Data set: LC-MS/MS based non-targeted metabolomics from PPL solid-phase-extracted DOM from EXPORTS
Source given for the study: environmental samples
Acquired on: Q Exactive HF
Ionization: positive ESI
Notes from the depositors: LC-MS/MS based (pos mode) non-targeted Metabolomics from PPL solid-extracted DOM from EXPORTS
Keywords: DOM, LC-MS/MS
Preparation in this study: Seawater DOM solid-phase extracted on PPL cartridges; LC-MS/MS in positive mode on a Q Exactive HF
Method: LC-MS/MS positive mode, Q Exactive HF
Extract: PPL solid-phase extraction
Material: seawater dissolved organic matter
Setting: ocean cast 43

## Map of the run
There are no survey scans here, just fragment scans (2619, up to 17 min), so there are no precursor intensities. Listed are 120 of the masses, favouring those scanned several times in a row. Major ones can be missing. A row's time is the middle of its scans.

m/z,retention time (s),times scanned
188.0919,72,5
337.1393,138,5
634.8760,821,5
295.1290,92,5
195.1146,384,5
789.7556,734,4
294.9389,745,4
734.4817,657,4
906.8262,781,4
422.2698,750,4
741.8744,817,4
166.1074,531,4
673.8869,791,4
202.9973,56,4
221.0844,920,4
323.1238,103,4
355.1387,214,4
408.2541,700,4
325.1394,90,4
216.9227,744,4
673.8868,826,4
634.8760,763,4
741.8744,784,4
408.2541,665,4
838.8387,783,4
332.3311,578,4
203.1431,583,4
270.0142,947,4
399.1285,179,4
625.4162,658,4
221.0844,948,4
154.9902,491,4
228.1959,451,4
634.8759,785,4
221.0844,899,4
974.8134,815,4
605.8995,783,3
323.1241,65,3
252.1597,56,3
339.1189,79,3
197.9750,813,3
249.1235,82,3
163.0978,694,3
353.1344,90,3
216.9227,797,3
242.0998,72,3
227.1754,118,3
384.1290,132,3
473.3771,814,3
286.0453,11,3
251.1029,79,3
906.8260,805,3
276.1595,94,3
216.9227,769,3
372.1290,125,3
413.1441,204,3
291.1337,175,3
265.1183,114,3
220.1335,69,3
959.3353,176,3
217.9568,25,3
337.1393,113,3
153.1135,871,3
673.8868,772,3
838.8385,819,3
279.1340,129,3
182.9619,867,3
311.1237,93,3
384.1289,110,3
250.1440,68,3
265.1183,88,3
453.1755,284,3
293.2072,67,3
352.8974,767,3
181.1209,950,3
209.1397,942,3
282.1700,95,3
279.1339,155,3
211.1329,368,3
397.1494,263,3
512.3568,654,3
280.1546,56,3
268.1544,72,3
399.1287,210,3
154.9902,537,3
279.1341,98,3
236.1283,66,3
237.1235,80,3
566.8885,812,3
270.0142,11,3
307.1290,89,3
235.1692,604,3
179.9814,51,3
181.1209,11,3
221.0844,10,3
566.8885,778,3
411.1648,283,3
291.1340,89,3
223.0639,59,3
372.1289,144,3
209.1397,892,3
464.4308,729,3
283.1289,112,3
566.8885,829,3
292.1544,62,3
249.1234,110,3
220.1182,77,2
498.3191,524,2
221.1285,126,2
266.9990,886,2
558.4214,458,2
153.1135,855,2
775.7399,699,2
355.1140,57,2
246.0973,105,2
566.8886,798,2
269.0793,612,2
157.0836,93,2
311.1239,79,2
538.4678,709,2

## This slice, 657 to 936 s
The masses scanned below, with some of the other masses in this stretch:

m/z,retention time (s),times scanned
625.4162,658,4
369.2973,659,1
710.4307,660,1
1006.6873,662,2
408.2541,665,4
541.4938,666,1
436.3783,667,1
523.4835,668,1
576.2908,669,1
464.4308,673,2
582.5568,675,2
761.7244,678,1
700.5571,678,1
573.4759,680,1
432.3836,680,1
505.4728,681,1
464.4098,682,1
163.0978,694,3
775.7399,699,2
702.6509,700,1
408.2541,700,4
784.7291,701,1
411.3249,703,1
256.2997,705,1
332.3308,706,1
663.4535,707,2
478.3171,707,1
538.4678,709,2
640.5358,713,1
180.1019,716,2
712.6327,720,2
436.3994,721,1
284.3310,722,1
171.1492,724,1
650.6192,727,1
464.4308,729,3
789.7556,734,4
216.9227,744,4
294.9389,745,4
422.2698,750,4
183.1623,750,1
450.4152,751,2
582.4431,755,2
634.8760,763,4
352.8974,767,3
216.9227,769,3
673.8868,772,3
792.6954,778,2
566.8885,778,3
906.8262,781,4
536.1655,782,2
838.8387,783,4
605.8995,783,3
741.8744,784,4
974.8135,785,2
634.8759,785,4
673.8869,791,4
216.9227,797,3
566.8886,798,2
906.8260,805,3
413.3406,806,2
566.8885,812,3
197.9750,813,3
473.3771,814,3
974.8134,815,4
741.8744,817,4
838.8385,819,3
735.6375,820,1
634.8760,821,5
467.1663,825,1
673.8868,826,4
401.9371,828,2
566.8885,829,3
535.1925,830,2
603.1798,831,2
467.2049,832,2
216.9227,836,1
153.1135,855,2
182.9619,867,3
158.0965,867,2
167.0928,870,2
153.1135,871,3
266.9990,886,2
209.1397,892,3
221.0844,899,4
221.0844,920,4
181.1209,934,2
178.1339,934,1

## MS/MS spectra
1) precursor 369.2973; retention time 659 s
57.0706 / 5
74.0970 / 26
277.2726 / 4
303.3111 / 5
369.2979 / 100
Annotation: Ion formula C20H42NaO4+; adduct and structure open. Another ion of the same compound would help confirm this.

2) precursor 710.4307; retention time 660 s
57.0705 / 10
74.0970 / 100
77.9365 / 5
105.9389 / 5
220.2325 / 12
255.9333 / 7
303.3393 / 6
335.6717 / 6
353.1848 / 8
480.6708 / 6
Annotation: Small ions: 74.0970 C4H12N+, 57.0705 C4H9+. Formula candidates: C38H66NO7P2+ 0.15.

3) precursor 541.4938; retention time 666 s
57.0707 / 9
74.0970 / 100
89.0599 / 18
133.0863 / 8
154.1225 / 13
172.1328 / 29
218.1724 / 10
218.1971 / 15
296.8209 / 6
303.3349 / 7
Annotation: Small ions: 133.0863 C6H13O3+, 89.0599 C4H9O2+, 74.0970 C4H12N+. Commonly read as 89.0599 (polyethylene glycol unit), though other structures fit. Formula candidates: C32H65N2O4+ 0.43.

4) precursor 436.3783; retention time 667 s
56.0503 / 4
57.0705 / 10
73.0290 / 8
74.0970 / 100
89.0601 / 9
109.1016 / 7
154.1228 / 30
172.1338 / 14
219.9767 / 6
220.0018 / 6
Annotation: C27H50NO3+; most likely C27H49NO3 as [M+H]+. No structure assigned.
Peak assignments: 172.1338: C9H18NO2+; 154.1228: C9H16NO+; 109.1016: C8H13+; 74.0970: C4H12N+; 73.0290: C3H5O2+; 57.0705: C4H9+; 56.0503: C3H6N+

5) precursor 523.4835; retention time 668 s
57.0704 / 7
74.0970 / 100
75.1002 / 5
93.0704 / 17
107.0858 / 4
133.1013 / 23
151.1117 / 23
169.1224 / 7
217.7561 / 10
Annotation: Formula only (level 4): C32H62N2O3, [M+H]+.
Peak assignments: 169.1224: C10H17O2+; 151.1117: C10H15O+; 133.1013: C10H13+; 107.0858: C8H11+; 93.0704: C7H9+; 74.0970: C4H12N+; 57.0704: C4H9+

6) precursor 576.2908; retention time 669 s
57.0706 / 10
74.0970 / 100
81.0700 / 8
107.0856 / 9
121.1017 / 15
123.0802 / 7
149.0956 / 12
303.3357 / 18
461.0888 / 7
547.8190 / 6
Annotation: Small ions: 121.1017 C9H13+, 107.0856 C8H11+, 81.0700 C6H9+, 74.0970 C4H12N+.

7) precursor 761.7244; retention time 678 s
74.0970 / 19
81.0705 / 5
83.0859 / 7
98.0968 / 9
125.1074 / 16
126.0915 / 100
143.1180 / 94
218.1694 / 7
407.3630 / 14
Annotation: Small ions: 143.1180 C7H15N2O+, 126.0915 C7H12NO+, 125.1074 C7H13N2+, 98.0968 C6H12N+, 83.0859 C6H11+, 74.0970 C4H12N+.

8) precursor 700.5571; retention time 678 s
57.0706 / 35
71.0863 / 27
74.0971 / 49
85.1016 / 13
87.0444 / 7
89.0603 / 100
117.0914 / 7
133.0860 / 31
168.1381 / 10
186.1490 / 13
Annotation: Ion formula C36H78NO11+; adduct and structure open.
Peak assignments: 186.1490: C10H20NO2+; 168.1381: C10H18NO+; 133.0860: C6H13O3+; 117.0914: C6H13O2+; 89.0603: C4H9O2+; 87.0444: C4H7O2+; 85.1016: C6H13+; 71.0863: C5H11+; 57.0706: C4H9+

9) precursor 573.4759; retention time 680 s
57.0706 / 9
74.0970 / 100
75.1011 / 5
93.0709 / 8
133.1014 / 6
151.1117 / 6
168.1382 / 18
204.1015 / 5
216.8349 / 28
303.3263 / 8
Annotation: Small ions: 133.1014 C10H13+, 74.0970 C4H12N+.

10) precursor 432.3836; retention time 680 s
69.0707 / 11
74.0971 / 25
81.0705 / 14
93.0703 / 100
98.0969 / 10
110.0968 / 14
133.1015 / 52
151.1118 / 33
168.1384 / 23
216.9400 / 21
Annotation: C28H50NO2+; most likely C28H49NO2 as [M+H]+. No structure assigned.
Peak assignments: 168.1384: C10H18NO+; 151.1118: C10H15O+; 133.1015: C10H13+; 110.0968: C7H12N+; 98.0969: C6H12N+; 93.0703: C7H9+; 81.0705: C6H9+; 74.0971: C4H12N+; 69.0707: C5H9+

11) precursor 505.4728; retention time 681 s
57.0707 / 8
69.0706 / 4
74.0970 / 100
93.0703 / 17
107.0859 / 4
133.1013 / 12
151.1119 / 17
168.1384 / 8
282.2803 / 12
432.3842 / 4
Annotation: Precursor ion composition C32H61N2O2+; no structure assigned.
Peak assignments: 432.3842: C28H50NO2+ (loss of C4H11N); 282.2803: C18H36NO+; 168.1384: C10H18NO+; 151.1119: C10H15O+; 133.1013: C10H13+; 107.0859: C8H11+; 93.0703: C7H9+; 74.0970: C4H12N+; 57.0707: C4H9+

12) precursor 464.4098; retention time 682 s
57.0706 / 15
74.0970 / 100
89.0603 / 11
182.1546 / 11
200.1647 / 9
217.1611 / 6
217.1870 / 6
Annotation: Ion formula probably C29H54NO3+.
Peak assignments: 200.1647: C11H22NO2+; 182.1546: C11H20NO+; 74.0970: C4H12N+; 57.0706: C4H9+

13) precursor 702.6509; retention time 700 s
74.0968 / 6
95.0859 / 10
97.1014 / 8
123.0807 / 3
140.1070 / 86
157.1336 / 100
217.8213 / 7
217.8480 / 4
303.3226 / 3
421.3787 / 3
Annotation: Small ions: 157.1336 C8H17N2O+, 140.1070 C8H14NO+, 97.1014 C7H13+, 95.0859 C7H11+, 74.0968 C4H12N+. Formula candidates: C44H84N3O3+ 0.47.

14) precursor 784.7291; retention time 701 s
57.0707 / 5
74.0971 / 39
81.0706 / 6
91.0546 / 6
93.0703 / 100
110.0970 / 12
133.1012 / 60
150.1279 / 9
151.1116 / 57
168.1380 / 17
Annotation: Small ions: 150.1279 C10H16N+, 133.1012 C10H13+, 110.0970 C7H12N+, 93.0703 C7H9+, 91.0546 C7H7+, 81.0706 C6H9+, 74.0971 C4H12N+.

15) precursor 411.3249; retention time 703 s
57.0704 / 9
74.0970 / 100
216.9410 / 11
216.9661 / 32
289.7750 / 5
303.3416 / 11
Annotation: Small ions: 74.0970 C4H12N+, 57.0704 C4H9+.

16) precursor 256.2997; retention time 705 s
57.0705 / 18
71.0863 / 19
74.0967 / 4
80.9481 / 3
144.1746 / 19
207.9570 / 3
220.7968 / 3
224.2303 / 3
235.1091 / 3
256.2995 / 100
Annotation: Ion formula C17H38N+; adduct and structure open.
Peak assignments: 256.2995: C17H38N+ (precursor); 144.1746: C9H22N+; 74.0967: C4H12N+; 71.0863: C5H11+; 57.0705: C4H9+

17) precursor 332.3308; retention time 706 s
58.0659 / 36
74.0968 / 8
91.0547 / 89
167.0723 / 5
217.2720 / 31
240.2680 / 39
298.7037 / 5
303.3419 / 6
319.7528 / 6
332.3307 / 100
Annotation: [M]+ of C23H42N; a weak lead is Benzyl-dimethyl-tetradecylammonium, CCCCCCCCCCCCCC[N+](C)(C)Cc1ccccc1 or something close to it. The call may need more than this one scan.
Peak assignments: 332.3307: C23H42N+ (precursor); 91.0547: C7H7+; 74.0968: C4H12N+; 58.0659: C3H8N+

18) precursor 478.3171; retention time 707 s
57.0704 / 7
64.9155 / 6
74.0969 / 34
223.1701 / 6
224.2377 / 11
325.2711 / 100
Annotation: Small ions: 74.0969 C4H12N+, 57.0704 C4H9+.

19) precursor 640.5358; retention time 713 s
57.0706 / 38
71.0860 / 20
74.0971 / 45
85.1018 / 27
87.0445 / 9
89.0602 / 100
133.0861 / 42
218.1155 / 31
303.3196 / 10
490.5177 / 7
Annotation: Ion formula C34H74NO9+; adduct and structure open.
Peak assignments: 87.0445: C4H7O2+; 85.1018: C6H13+; 71.0860: C5H11+; 57.0706: C4H9+

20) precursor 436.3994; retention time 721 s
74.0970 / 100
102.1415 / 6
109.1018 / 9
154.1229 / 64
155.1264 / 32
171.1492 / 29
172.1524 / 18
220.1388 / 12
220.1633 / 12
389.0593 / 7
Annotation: Small ions: 171.1492 C9H19N2O+, 154.1229 C9H16NO+, 109.1018 C8H13+, 74.0970 C4H12N+.

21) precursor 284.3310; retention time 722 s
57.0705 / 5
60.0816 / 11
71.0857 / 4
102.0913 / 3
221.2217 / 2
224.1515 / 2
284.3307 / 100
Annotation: C19H42N+; most likely C19H42N as [M]+. No structure assigned.
Peak assignments: 284.3307: C19H42N+ (precursor); 71.0857: C5H11+; 60.0816: C3H10N+; 57.0705: C4H9+
Structure candidates for C19H42N [M]+, most likely first: cetrimonium, CCCCCCCCCCCCCCCC[N+](C)(C)C 0.17; not listed 0.83

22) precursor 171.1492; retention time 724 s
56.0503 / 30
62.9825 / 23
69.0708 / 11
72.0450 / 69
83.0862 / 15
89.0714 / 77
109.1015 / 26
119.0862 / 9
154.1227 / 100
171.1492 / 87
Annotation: Ion formula probably C9H19N2O+. The call may need more than this one scan.
Peak assignments: 171.1492: C9H19N2O+ (precursor); 154.1227: C9H16NO+ (loss of NH3); 109.1015: C8H13+ (loss of CH6N2O); 89.0714: C3H9N2O+ (loss of C6H10); 83.0862: C6H11+ (loss of C3H8N2O); 72.0450: C3H6NO+ (loss of C6H13N); 69.0708: C5H9+; 56.0503: C3H6N+

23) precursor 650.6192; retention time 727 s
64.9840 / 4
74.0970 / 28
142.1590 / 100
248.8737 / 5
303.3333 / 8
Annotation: Ion formula probably C40H80N3O3+.
Peak assignments: 142.1590: C9H20N+; 74.0970: C4H12N+

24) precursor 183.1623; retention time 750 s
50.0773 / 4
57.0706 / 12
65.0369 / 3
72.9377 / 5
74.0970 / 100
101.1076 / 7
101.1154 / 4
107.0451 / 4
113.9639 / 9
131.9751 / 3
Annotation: Small ions: 101.1076 C5H13N2+, 74.0970 C4H12N+.

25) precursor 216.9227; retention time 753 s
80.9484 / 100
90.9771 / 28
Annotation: Reads as salt cluster ion (C2H2O4ClNa4+). This scan alone may not settle the call.

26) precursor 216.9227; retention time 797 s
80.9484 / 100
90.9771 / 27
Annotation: Reads as salt cluster ion (C2H2O4ClNa4+). This scan alone may not settle the call.

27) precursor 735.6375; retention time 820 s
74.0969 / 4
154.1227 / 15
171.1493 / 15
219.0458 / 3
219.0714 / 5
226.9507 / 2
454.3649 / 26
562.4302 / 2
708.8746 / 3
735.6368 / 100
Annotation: Small ions: 171.1493 C9H19N2O+, 154.1227 C9H16NO+, 74.0969 C4H12N+.

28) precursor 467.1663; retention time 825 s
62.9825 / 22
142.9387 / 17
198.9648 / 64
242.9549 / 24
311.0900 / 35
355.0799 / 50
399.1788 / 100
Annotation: Formula candidates: C19H32O11P+ 0.12.

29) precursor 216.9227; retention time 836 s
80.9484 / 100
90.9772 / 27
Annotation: Likely inorganic or metal-containing ion.

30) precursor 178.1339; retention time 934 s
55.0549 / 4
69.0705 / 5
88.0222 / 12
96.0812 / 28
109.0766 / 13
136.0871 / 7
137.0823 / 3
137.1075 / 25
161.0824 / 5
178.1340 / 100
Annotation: Ion formula C10H16N3+; adduct and structure open.
Peak assignments: 178.1340: C10H16N3+ (precursor); 137.1075: C8H13N2+ (loss of C2H3N); 136.0871: C7H10N3+ (loss of C3H6); 109.0766: C6H9N2+ (loss of C4H7N); 96.0812: C6H10N+ (loss of C4H6N2); 69.0705: C5H9+; 55.0549: C4H7+

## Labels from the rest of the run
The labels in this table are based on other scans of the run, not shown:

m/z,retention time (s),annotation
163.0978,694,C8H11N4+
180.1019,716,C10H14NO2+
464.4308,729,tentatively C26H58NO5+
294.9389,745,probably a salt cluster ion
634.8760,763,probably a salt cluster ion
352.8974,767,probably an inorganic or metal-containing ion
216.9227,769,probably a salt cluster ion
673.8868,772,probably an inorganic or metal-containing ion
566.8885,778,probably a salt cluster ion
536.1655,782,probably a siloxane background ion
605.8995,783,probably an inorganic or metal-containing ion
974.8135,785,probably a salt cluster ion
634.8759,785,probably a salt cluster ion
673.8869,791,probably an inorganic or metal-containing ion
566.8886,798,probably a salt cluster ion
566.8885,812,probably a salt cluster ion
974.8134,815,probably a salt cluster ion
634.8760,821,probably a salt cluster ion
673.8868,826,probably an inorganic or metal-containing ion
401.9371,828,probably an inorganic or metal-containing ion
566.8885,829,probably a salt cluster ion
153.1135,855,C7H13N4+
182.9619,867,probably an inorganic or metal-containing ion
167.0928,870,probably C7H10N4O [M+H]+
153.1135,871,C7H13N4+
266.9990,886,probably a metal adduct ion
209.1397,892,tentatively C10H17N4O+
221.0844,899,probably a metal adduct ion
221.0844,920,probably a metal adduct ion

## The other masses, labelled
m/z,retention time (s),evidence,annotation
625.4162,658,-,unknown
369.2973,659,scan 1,probably C20H42NaO4+
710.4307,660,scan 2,unknown
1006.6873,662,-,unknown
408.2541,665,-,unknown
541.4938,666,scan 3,unknown
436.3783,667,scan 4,probably C27H49NO3 [M+H]+
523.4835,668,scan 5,probably C32H62N2O3 [M+H]+
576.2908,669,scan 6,unknown
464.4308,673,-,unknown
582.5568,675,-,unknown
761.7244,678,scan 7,unknown
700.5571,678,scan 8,"C36H78NO11+, in a PEG-type series, so probably a contaminant"
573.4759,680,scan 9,unknown
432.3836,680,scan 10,probably C28H49NO2 [M+H]+
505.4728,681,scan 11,C32H61N2O2+
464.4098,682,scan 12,tentatively C29H54NO3+
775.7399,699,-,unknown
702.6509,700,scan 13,unknown
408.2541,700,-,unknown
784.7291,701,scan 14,unknown
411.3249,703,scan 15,unknown
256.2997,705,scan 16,C17H38N+
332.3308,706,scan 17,"tentatively Benzyl-dimethyl-tetradecylammonium or an isomer, C23H42N [M]+, usually a lab contaminant"
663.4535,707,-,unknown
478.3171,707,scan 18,unknown
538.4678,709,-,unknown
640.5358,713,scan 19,C34H74NO9+
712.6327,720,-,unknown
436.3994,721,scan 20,unknown
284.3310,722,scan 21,probably C19H42N [M]+
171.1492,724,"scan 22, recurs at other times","tentatively C9H19N2O+ (perhaps background, or a peak's tail)"
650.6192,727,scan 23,tentatively C40H80N3O3+
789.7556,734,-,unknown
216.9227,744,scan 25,probably a salt cluster ion
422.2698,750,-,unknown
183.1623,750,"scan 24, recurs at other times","unknown (perhaps background, or a peak's tail)"
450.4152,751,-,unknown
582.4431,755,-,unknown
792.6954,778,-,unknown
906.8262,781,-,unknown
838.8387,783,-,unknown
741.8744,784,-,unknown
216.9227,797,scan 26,probably a salt cluster ion
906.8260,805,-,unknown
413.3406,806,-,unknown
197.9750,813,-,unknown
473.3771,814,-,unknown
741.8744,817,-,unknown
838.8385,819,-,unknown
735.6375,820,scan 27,unknown
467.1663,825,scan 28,unknown
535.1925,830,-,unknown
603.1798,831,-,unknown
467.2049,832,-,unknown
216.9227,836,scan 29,probably an inorganic or metal-containing ion
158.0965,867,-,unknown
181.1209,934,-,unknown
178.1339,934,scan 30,C10H16N3+